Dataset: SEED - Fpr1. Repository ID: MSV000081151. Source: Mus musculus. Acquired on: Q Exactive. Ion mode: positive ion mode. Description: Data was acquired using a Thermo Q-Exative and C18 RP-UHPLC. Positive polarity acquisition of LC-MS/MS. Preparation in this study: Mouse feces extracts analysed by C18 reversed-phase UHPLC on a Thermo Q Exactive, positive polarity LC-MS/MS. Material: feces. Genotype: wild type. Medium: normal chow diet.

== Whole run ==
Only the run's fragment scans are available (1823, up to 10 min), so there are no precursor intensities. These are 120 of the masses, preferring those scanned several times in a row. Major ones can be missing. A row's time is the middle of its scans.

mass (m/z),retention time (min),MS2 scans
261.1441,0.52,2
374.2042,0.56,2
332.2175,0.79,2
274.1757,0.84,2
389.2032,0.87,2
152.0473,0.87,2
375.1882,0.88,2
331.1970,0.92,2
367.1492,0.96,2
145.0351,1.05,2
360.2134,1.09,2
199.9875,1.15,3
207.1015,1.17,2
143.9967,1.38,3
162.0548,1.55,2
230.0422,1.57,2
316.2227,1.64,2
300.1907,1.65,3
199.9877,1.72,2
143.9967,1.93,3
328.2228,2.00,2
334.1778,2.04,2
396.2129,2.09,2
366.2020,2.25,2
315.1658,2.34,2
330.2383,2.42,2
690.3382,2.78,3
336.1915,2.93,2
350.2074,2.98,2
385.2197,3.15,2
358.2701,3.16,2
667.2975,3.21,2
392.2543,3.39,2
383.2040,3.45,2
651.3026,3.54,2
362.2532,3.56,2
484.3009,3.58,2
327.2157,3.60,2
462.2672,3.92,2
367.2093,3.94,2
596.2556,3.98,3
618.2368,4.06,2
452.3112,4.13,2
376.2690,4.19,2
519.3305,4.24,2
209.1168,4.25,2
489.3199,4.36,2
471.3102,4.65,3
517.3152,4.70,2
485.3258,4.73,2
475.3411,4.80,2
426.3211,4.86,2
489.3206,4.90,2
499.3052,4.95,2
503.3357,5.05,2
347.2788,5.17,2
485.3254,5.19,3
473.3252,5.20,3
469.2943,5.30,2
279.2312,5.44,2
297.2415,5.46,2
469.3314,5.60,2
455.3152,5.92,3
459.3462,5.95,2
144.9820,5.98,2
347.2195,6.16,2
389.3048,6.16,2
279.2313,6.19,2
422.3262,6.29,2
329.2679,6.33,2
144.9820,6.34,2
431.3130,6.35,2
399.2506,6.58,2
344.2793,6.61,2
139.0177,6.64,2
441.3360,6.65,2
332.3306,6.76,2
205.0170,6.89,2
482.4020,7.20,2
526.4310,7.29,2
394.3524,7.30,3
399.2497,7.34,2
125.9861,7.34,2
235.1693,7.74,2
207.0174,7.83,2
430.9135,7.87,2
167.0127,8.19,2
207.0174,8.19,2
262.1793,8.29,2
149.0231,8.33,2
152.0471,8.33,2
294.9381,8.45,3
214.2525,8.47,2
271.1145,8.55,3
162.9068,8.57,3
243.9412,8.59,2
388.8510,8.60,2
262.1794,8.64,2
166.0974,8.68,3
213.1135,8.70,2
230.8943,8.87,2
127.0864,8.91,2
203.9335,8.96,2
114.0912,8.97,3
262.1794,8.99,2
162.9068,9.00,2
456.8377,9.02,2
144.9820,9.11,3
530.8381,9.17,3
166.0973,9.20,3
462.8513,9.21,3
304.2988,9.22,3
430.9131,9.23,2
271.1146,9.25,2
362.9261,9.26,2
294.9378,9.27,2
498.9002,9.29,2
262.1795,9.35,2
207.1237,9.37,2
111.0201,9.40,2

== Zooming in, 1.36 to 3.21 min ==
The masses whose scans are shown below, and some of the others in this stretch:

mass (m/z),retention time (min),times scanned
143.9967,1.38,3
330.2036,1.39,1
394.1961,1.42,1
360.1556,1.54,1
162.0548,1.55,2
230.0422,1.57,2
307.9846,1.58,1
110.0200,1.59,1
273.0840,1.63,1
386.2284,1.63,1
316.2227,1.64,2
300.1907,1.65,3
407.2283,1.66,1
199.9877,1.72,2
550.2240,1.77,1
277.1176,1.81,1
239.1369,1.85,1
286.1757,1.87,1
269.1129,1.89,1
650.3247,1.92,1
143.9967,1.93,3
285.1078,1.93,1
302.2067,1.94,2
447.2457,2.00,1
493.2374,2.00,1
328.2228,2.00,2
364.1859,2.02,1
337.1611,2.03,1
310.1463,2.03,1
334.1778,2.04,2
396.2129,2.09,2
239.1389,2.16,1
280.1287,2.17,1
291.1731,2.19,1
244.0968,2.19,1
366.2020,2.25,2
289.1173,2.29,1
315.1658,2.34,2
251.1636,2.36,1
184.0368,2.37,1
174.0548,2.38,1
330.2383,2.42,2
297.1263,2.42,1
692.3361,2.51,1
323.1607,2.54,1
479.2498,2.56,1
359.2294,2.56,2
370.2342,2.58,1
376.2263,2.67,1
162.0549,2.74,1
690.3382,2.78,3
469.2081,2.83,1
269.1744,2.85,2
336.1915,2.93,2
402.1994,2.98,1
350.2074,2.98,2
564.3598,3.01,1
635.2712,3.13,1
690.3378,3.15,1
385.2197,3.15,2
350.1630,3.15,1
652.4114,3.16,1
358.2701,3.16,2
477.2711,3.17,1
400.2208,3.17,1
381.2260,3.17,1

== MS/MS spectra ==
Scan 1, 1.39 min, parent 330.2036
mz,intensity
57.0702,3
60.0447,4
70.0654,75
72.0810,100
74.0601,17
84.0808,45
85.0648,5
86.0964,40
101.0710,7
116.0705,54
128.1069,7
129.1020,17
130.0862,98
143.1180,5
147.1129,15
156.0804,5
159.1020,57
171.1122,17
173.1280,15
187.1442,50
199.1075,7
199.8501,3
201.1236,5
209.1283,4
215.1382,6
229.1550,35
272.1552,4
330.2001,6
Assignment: C15H28N3O5+; most likely C15H27N3O5 as [M+H]+. No structure assigned.
Assigned peaks:
330.2001 C15H28N3O5+ (precursor)
229.1550 C11H21N2O3+
215.1382 C10H19N2O3+
201.1236 C9H17N2O3+
199.1075 C9H15N2O3+
187.1442 C9H19N2O2+
173.1280 C8H17N2O2+
171.1122 C8H15N2O2+
159.1020 C8H15O3+
156.0804 C11H10N+
147.1129 C6H15N2O2+
143.1180 C7H15N2O+
130.0862 C6H12NO2+
129.1020 C6H13N2O+
128.1069 C7H14NO+
116.0705 C5H10NO2+
101.0710 C4H9N2O+
86.0964 C5H12N+
85.0648 C5H9O+
84.0808 C5H10N+
74.0601 C3H8NO+
72.0810 C4H10N+
70.0654 C4H8N+
60.0447 C2H6NO+

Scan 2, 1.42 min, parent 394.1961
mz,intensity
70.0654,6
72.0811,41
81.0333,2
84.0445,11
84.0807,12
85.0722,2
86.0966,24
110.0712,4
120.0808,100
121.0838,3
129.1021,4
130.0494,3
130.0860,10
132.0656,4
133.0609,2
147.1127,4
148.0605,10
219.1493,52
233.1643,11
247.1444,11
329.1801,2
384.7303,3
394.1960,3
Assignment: Tentatively Val-Phe-Glu, CC(C)C(N)C(=O)NC(Cc1ccccc1)C(=O)NC(CCC(=O)O)C(=O)O or a related isomer (C19H27N3O6, [M+H]+).
Assigned peaks:
394.1960 C19H28N3O6+ (precursor)
247.1444 C14H19N2O2+
233.1643 C14H21N2O+
219.1493 C13H19N2O+
148.0605 C5H10NO4+
147.1127 C6H15N2O2+
132.0656 C5H10NO3+
130.0860 C6H12NO2+
120.0808 C8H10N+
110.0712 C5H8N3+
86.0966 C5H12N+
84.0807 C5H10N+
84.0445 C4H6NO+
72.0811 C4H10N+
70.0654 C4H8N+

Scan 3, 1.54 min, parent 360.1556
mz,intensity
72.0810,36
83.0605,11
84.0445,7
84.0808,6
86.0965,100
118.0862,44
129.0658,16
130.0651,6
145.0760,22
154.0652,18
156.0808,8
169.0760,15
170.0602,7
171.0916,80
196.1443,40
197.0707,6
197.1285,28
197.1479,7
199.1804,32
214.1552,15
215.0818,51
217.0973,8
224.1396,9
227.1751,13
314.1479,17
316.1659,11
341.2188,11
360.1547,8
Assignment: C18H22N3O5+; most likely C18H21N3O5 as [M+H]+. No structure assigned.
Candidates for C18H21N3O5 [M+H]+, with the chance of each:
CC(C)C(NC(=O)C1Cc2c([nH]c3ccccc23)C(C(=O)O)N1)C(=O)O (in silico): 0.10
not listed: 0.90
Assigned peaks:
360.1547 C18H22N3O5+ (precursor)
316.1659 C17H22N3O3+ (CO2 lost)
224.1396 C11H18N3O2+
217.0973 C12H13N2O2+
215.0818 C12H11N2O2+
197.1285 C10H17N2O2+
197.0707 C12H9N2O+
196.1443 C10H18N3O+
171.0916 C11H11N2+
170.0602 C11H8NO+
169.0760 C11H9N2+
156.0808 C11H10N+
154.0652 C11H8N+
145.0760 C9H9N2+
130.0651 C9H8N+
129.0658 C5H9N2O2+
118.0862 C5H12NO2+
86.0965 C5H12N+
84.0808 C5H10N+
84.0445 C4H6NO+
83.0605 C4H7N2+
72.0810 C4H10N+

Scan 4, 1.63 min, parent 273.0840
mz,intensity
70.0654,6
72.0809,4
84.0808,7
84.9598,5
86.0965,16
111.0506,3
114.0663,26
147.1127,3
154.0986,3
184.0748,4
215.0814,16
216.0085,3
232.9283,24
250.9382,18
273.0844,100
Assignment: Ion formula C12H14N2NaO4+; adduct and structure open. Another ion of the same compound would help confirm this.

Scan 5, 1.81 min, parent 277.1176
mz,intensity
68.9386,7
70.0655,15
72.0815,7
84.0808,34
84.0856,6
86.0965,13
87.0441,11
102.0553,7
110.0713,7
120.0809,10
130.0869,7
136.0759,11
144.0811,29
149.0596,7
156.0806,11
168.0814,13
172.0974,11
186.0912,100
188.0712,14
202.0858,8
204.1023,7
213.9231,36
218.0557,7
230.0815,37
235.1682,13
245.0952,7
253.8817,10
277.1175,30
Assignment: Best ion formula, uncertain: C14H17N2O4+.
Candidates for C14H18N2O5 [M+H-H2O]+, with the chance of each:
Glutamylphenylalanine, NC(CCC(=O)NC(Cc1ccccc1)C(=O)O)C(=O)O: 0.10
not listed: 0.90
Assigned peaks:
277.1175 C14H17N2O4+ (precursor)
230.0815 C13H12NO3+ (CH5NO lost)
204.1023 C12H14NO2+ (C2H3NO2 lost)
202.0858 C12H12NO2+ (C2H5NO2 lost)
188.0712 C11H10NO2+ (C3H7NO2 lost)
186.0912 C12H12NO+ (C2H5NO3 lost)
172.0974 C8H14NO3+
168.0814 C12H10N+
156.0806 C11H10N+
149.0596 C9H9O2+
144.0811 C10H10N+
136.0759 C8H10NO+
130.0869 C6H12NO2+
120.0809 C8H10N+
102.0553 C4H8NO2+
87.0441 C4H7O2+
86.0965 C5H12N+
84.0808 C5H10N+
72.0815 C4H10N+
70.0655 C4H8N+

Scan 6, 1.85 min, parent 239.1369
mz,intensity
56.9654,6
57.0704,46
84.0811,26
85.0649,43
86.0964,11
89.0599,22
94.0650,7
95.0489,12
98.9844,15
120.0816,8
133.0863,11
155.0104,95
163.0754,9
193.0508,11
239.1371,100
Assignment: C10H20N2NaO3+; most likely C10H20N2O3 as [M+Na]+. No structure assigned. Another ion of the same compound would help confirm this.
Assigned peaks:
239.1371 C10H20N2NaO3+ (precursor)
133.0863 C6H13O3+
120.0816 C8H10N+
95.0489 C6H7O+
94.0650 C6H8N+
89.0599 C4H9O2+
86.0964 C5H12N+
85.0649 C5H9O+
84.0811 C5H10N+
57.0704 C4H9+

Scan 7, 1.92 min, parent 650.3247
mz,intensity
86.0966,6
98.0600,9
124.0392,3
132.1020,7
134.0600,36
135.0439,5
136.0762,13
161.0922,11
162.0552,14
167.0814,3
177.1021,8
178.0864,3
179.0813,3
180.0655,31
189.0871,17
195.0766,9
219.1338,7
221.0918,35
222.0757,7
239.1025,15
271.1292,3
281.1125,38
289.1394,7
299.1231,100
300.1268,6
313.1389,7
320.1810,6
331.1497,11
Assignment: By mass alone: 161.0922 C6H13N2O3+, 136.0762 C8H10NO+, 132.1020 C6H14NO2+, 98.0600 C5H8NO+, 86.0966 C5H12N+.

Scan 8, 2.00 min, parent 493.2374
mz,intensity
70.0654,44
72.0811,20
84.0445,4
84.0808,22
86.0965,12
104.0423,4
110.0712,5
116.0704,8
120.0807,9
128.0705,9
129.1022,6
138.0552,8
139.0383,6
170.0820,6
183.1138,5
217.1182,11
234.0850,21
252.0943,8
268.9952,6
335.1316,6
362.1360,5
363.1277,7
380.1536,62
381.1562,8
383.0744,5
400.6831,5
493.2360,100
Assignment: Best ion formula, uncertain: C20H34N6NaO7+.
Assigned peaks:
493.2360 C20H34N6NaO7+ (precursor)
380.1536 C14H23N5NaO6+
363.1277 C14H20N4NaO6+
362.1360 C17H20N3O6+
234.0850 C9H13N3NaO3+
170.0820 C8H12NO3+
139.0383 C7H7O3+
138.0552 C7H8NO2+
129.1022 C6H13N2O+
128.0705 C6H10NO2+
120.0807 C8H10N+
116.0704 C5H10NO2+
110.0712 C5H8N3+
86.0965 C5H12N+
84.0808 C5H10N+
84.0445 C4H6NO+
72.0811 C4H10N+
70.0654 C4H8N+

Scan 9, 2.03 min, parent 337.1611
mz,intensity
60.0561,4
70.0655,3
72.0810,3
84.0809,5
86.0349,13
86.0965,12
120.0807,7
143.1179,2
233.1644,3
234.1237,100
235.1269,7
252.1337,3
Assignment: Reads as metal adduct ion.

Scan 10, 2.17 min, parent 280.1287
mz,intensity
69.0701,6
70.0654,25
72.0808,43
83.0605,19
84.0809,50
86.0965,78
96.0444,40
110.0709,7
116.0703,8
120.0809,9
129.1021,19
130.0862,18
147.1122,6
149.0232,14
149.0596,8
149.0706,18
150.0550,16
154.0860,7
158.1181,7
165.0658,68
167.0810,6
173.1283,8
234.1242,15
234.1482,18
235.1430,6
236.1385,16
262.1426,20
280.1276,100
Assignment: Neutral losses: CO2 to 236.1385, CH2O2 to 234.1242. Tentative formulas, best first: C13H18N3O4+ 0.88. The first would be C13H17N3O4 as [M+H]+. Assuming C13H18N3O4+: fragment formulas: 236.1385 C12H18N3O2+, 234.1242 C12H16N3O2+, 167.0810 C8H11N2O2+, 165.0658 C8H9N2O2+, 154.0860 C8H12NO2+, 150.0550 C8H8NO2+, 149.0706 C8H9N2O+, 149.0596 C9H9O2+, 149.0232 C8H5O3+, 130.0862 C6H12NO2+, 129.1021 C6H13N2O+, 120.0809 C8H10N+, 116.0703 C5H10NO2+, 110.0709 C5H8N3+, 96.0444 C5H6NO+, 86.0965 C5H12N+, 84.0809 C5H10N+, 83.0605 C4H7N2+, 72.0808 C4H10N+, 70.0654 C4H8N+, 69.0701 C5H9+.

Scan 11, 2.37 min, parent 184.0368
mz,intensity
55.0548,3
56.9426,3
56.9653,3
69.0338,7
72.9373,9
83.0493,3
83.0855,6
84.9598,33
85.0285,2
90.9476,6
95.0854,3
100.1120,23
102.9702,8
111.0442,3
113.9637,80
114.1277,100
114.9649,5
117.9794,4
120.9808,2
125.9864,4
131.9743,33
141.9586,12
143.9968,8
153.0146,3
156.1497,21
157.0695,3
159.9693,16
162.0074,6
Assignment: By mass alone: 69.0338 C4H5O+.

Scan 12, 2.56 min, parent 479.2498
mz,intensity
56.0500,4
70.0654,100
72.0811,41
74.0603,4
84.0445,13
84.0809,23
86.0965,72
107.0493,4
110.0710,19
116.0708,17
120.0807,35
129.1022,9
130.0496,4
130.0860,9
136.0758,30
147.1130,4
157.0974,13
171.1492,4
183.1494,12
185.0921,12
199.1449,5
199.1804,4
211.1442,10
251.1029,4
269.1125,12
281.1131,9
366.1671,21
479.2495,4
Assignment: By mass alone: 157.0974 C7H13N2O2+, 136.0758 C8H10NO+, 129.1022 C6H13N2O+, 120.0807 C8H10N+, 116.0708 C5H10NO2+, 110.0710 C5H8N3+, 86.0965 C5H12N+, 84.0809 C5H10N+, 84.0445 C4H6NO+, 72.0811 C4H10N+, 70.0654 C4H8N+. Possible markers: 136.0758 (tyrosine immonium), 120.0807 (phenylalanine immonium), 110.0710 (histidine immonium). Tentative formulas, best first: C23H35N4O7+ 0.12.

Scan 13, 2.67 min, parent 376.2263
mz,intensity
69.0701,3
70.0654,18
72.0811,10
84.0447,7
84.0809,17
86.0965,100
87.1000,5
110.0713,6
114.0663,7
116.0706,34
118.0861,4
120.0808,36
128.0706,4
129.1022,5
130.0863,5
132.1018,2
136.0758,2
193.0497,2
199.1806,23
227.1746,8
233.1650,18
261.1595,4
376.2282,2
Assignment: Tentatively Leu-Ile-Met, CCC(C)C(NC(=O)C(N)CC(C)C)C(=O)NC(CCSC)C(=O)O or a related isomer (C17H33N3O4S, [M+H]+).
Assigned peaks:
376.2282 C17H34N3O4S+ (precursor)
233.1650 C14H21N2O+
227.1746 C12H23N2O2+
199.1806 C11H23N2O+
130.0863 C6H12NO2+
129.1022 C6H13N2O+
120.0808 C8H10N+
116.0706 C5H10NO2+
114.0663 C4H8N3O+
110.0713 C5H8N3+
86.0965 C5H12N+
84.0809 C5H10N+
84.0447 C4H6NO+
72.0811 C4H10N+
70.0654 C4H8N+

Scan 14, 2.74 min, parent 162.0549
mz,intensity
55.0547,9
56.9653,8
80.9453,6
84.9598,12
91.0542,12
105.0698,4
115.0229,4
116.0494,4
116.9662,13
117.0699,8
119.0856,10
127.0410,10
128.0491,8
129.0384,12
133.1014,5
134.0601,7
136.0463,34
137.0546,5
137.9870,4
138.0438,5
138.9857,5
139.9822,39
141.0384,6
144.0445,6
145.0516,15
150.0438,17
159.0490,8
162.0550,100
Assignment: C9H8NO2+; most likely C9H7NO2 as [M+H]+. No structure assigned.

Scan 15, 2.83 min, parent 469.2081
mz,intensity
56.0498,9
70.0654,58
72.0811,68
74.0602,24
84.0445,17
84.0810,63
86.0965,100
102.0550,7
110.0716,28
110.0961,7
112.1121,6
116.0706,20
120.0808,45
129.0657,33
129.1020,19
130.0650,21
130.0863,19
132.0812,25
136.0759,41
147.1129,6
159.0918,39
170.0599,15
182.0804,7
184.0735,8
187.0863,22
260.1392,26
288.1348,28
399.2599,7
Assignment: Tentatively CC(O)C(NC(=O)C(N)Cc1c[nH]c2ccccc12)C(=O)NC(Cc1ccc(O)cc1)C(=O)O or a related isomer (C24H28N4O6, [M+H]+). This scan alone may not settle the call.
Assigned peaks:
288.1348 C15H18N3O3+
260.1392 C14H18N3O2+
187.0863 C11H11N2O+
182.0804 C9H12NO3+
170.0599 C11H8NO+
159.0918 C10H11N2+
147.1129 C6H15N2O2+
136.0759 C8H10NO+
132.0812 C9H10N+
130.0863 C6H12NO2+
130.0650 C9H8N+
129.1020 C6H13N2O+
129.0657 C5H9N2O2+
120.0808 C8H10N+
116.0706 C5H10NO2+
112.1121 C7H14N+
110.0961 C7H12N+
110.0716 C5H8N3+
102.0550 C4H8NO2+
86.0965 C5H12N+
84.0810 C5H10N+
84.0445 C4H6NO+
74.0602 C3H8NO+
72.0811 C4H10N+
70.0654 C4H8N+
56.0498 C3H6N+

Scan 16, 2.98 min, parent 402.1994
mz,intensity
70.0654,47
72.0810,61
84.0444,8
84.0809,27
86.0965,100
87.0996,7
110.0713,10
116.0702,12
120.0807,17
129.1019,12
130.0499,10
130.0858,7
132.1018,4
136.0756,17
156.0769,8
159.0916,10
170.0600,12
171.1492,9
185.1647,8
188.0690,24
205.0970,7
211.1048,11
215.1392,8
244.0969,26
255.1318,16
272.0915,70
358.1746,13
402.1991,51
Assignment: By mass alone: 159.0916 C10H11N2+, 130.0499 C5H8NO3+, 120.0807 C8H10N+, 116.0702 C5H10NO2+, 110.0713 C5H8N3+, 86.0965 C5H12N+, 84.0809 C5H10N+, 84.0444 C4H6NO+, 72.0810 C4H10N+, 70.0654 C4H8N+. Possible markers: 120.0807 (phenylalanine immonium), 86.0965 (leucine or isoleucine immonium), 84.0809 (lysine or pipecolate immonium).

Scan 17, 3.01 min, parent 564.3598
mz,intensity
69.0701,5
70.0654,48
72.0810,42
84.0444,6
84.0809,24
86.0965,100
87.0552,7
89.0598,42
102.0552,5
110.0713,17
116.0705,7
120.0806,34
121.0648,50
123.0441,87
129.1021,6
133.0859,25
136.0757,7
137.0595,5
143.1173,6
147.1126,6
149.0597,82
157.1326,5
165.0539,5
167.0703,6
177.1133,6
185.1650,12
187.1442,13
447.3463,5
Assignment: Ion formula C24H54NO13+; adduct and structure open. Class: Organooxygen compounds. This scan alone may not settle the call.
Assigned peaks:
167.0703 C9H11O3+
165.0539 C9H9O3+
149.0597 C9H9O2+
137.0595 C8H9O2+
133.0859 C6H13O3+
123.0441 C7H7O2+
121.0648 C8H9O+
89.0598 C4H9O2+
69.0701 C5H9+

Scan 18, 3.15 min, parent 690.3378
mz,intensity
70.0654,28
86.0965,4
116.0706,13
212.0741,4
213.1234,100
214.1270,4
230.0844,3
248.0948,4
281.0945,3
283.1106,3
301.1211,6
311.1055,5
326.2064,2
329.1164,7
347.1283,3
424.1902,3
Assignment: C30H52N5O11S+; most likely C30H51N5O11S as [M+H]+. No structure assigned.
Candidates for C30H51N5O11S [M+H]+, with the chance of each:
CSCCC(NCC(=O)C(O)C(O)C(O)CO)C(=O)NC(C)C(=O)NC(CC(C)C)C(=O)N1CCCC1C(=O)N1CCCC1C(=O)O (in silico): 0.20
not listed: 0.80
Assigned peaks:
213.1234 C10H17N2O3+
212.0741 C10H14NO2S+
116.0706 C5H10NO2+
70.0654 C4H8N+

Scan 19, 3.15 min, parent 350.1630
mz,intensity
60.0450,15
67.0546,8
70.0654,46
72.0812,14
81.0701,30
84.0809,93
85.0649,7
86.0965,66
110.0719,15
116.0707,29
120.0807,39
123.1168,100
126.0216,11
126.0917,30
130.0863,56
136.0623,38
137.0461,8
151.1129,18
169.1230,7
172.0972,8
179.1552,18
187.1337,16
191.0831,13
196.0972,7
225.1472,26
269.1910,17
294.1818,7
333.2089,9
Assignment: By mass alone: 172.0972 C8H14NO3+, 169.1230 C10H17O2+, 130.0863 C6H12NO2+, 126.0917 C7H12NO+, 123.1168 C9H15+, 120.0807 C8H10N+, 116.0707 C5H10NO2+, 86.0965 C5H12N+, 85.0649 C5H9O+, 84.0809 C5H10N+, 81.0701 C6H9+, 72.0812 C4H10N+, 70.0654 C4H8N+, 67.0546 C5H7+, 60.0450 C2H6NO+. Possible markers: 120.0807 (phenylalanine immonium), 86.0965 (leucine or isoleucine immonium), 84.0809 (lysine or pipecolate immonium).

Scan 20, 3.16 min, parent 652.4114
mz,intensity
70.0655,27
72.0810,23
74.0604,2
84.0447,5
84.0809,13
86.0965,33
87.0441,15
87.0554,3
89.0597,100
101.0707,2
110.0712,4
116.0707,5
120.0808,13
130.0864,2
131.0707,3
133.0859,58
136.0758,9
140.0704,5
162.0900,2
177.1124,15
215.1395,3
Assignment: Best ion formula, uncertain: C28H62NO15+. Class: Organooxygen compounds.
Assigned peaks:
177.1124 C8H17O4+
133.0859 C6H13O3+
89.0597 C4H9O2+
87.0441 C4H7O2+

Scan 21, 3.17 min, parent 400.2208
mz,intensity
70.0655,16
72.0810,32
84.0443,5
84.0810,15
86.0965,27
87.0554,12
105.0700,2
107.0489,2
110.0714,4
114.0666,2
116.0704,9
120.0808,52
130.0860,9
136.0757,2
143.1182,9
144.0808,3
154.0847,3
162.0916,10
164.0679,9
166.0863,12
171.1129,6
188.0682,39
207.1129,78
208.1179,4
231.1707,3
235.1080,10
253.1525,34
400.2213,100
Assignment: Tentatively Ile-Val-Phe, CCC(C)C(N)C(=O)NC(C(=O)NC(Cc1ccccc1)C(=O)O)C(C)C or a related isomer (C20H31N3O4, [M+Na]+). Class: Polypeptides.
Assigned peaks:
400.2213 C20H31N3NaO4+ (precursor)
253.1525 C11H22N2NaO3+
235.1080 C12H15N2O3+
207.1129 C11H15N2O2+
188.0682 C9H11NNaO2+
171.1129 C8H15N2O2+
166.0863 C9H12NO2+
164.0679 C7H11NNaO2+
162.0916 C10H12NO+
143.1182 C7H15N2O+
130.0860 C6H12NO2+
120.0808 C8H10N+
116.0704 C5H10NO2+
110.0714 C5H8N3+
87.0554 C3H7N2O+
86.0965 C5H12N+
84.0810 C5H10N+
84.0443 C4H6NO+
72.0810 C4H10N+
70.0655 C4H8N+

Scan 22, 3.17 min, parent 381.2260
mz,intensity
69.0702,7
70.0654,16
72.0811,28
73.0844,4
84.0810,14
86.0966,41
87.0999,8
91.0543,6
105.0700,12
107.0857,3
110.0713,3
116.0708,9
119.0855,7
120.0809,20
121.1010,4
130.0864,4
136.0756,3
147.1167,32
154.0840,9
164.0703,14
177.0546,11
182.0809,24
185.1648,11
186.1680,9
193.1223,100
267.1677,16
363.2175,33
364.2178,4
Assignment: By mass alone: 147.1167 C11H15+, 120.0809 C8H10N+, 119.0855 C9H11+, 116.0708 C5H10NO2+, 105.0700 C8H9+, 91.0543 C7H7+, 86.0966 C5H12N+, 84.0810 C5H10N+, 72.0811 C4H10N+, 70.0654 C4H8N+, 69.0702 C5H9+. Possible markers: 120.0809 (phenylalanine immonium), 86.0966 (leucine or isoleucine immonium), 70.0654 (proline immonium).

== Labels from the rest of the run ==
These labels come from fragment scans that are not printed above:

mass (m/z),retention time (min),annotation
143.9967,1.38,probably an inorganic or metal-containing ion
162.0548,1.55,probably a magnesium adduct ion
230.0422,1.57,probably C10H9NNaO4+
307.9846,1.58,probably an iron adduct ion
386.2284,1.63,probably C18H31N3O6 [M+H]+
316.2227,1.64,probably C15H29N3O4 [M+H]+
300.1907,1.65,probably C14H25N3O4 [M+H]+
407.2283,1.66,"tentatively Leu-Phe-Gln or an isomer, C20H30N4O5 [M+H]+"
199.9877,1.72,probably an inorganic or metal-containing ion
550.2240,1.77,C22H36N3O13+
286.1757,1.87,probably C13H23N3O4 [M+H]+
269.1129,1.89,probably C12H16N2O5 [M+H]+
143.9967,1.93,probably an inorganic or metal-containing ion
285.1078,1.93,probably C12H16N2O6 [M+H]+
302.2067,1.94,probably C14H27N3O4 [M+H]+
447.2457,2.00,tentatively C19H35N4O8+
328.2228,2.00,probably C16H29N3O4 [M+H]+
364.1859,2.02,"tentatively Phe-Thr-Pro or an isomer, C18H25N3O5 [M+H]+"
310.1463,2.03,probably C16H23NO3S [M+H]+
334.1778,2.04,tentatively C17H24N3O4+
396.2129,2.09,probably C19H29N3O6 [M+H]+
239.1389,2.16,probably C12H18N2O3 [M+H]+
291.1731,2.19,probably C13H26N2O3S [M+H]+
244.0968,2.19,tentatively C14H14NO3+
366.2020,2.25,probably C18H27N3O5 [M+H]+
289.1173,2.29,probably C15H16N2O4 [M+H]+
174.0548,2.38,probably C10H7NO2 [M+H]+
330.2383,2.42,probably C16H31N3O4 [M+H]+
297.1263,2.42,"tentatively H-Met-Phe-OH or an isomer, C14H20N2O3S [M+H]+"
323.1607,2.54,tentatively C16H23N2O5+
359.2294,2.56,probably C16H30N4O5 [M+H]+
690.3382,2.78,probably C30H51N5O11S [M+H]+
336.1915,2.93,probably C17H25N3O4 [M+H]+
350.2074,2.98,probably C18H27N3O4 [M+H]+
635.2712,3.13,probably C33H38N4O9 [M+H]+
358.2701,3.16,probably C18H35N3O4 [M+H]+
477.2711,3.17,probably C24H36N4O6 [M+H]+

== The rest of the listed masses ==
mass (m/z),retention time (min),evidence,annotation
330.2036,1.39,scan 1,probably C15H27N3O5 [M+H]+
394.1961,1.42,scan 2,"tentatively Val-Phe-Glu or an isomer, C19H27N3O6 [M+H]+"
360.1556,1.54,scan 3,probably C18H21N3O5 [M+H]+
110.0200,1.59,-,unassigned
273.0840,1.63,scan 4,probably C12H14N2NaO4+
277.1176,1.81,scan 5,tentatively C14H17N2O4+
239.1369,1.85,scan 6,probably C10H20N2O3 [M+Na]+
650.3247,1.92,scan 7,unassigned
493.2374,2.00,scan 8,tentatively C20H34N6NaO7+
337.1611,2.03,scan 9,probably a metal adduct ion
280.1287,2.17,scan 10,unassigned
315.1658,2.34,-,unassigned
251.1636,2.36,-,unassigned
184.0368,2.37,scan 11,unassigned
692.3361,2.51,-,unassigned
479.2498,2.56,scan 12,unassigned
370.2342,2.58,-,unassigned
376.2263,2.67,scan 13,"tentatively Leu-Ile-Met or an isomer, C17H33N3O4S [M+H]+"
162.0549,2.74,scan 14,probably C9H7NO2 [M+H]+
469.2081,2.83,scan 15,"tentatively CC(O)C(NC(=O)C(N)Cc1c[nH]c2ccccc12)C(=O)NC(Cc1ccc(O)cc1)C(=O)O or an isomer, C24H28N4O6 [M+H]+"
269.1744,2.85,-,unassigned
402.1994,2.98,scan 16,unassigned
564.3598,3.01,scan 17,probably C24H54NO13+
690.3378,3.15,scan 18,probably C30H51N5O11S [M+H]+
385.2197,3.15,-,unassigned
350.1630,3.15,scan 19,unassigned
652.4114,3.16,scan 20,tentatively C28H62NO15+
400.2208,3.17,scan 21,"tentatively Ile-Val-Phe or an isomer, C20H31N3O4 [M+Na]+"
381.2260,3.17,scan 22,unassigned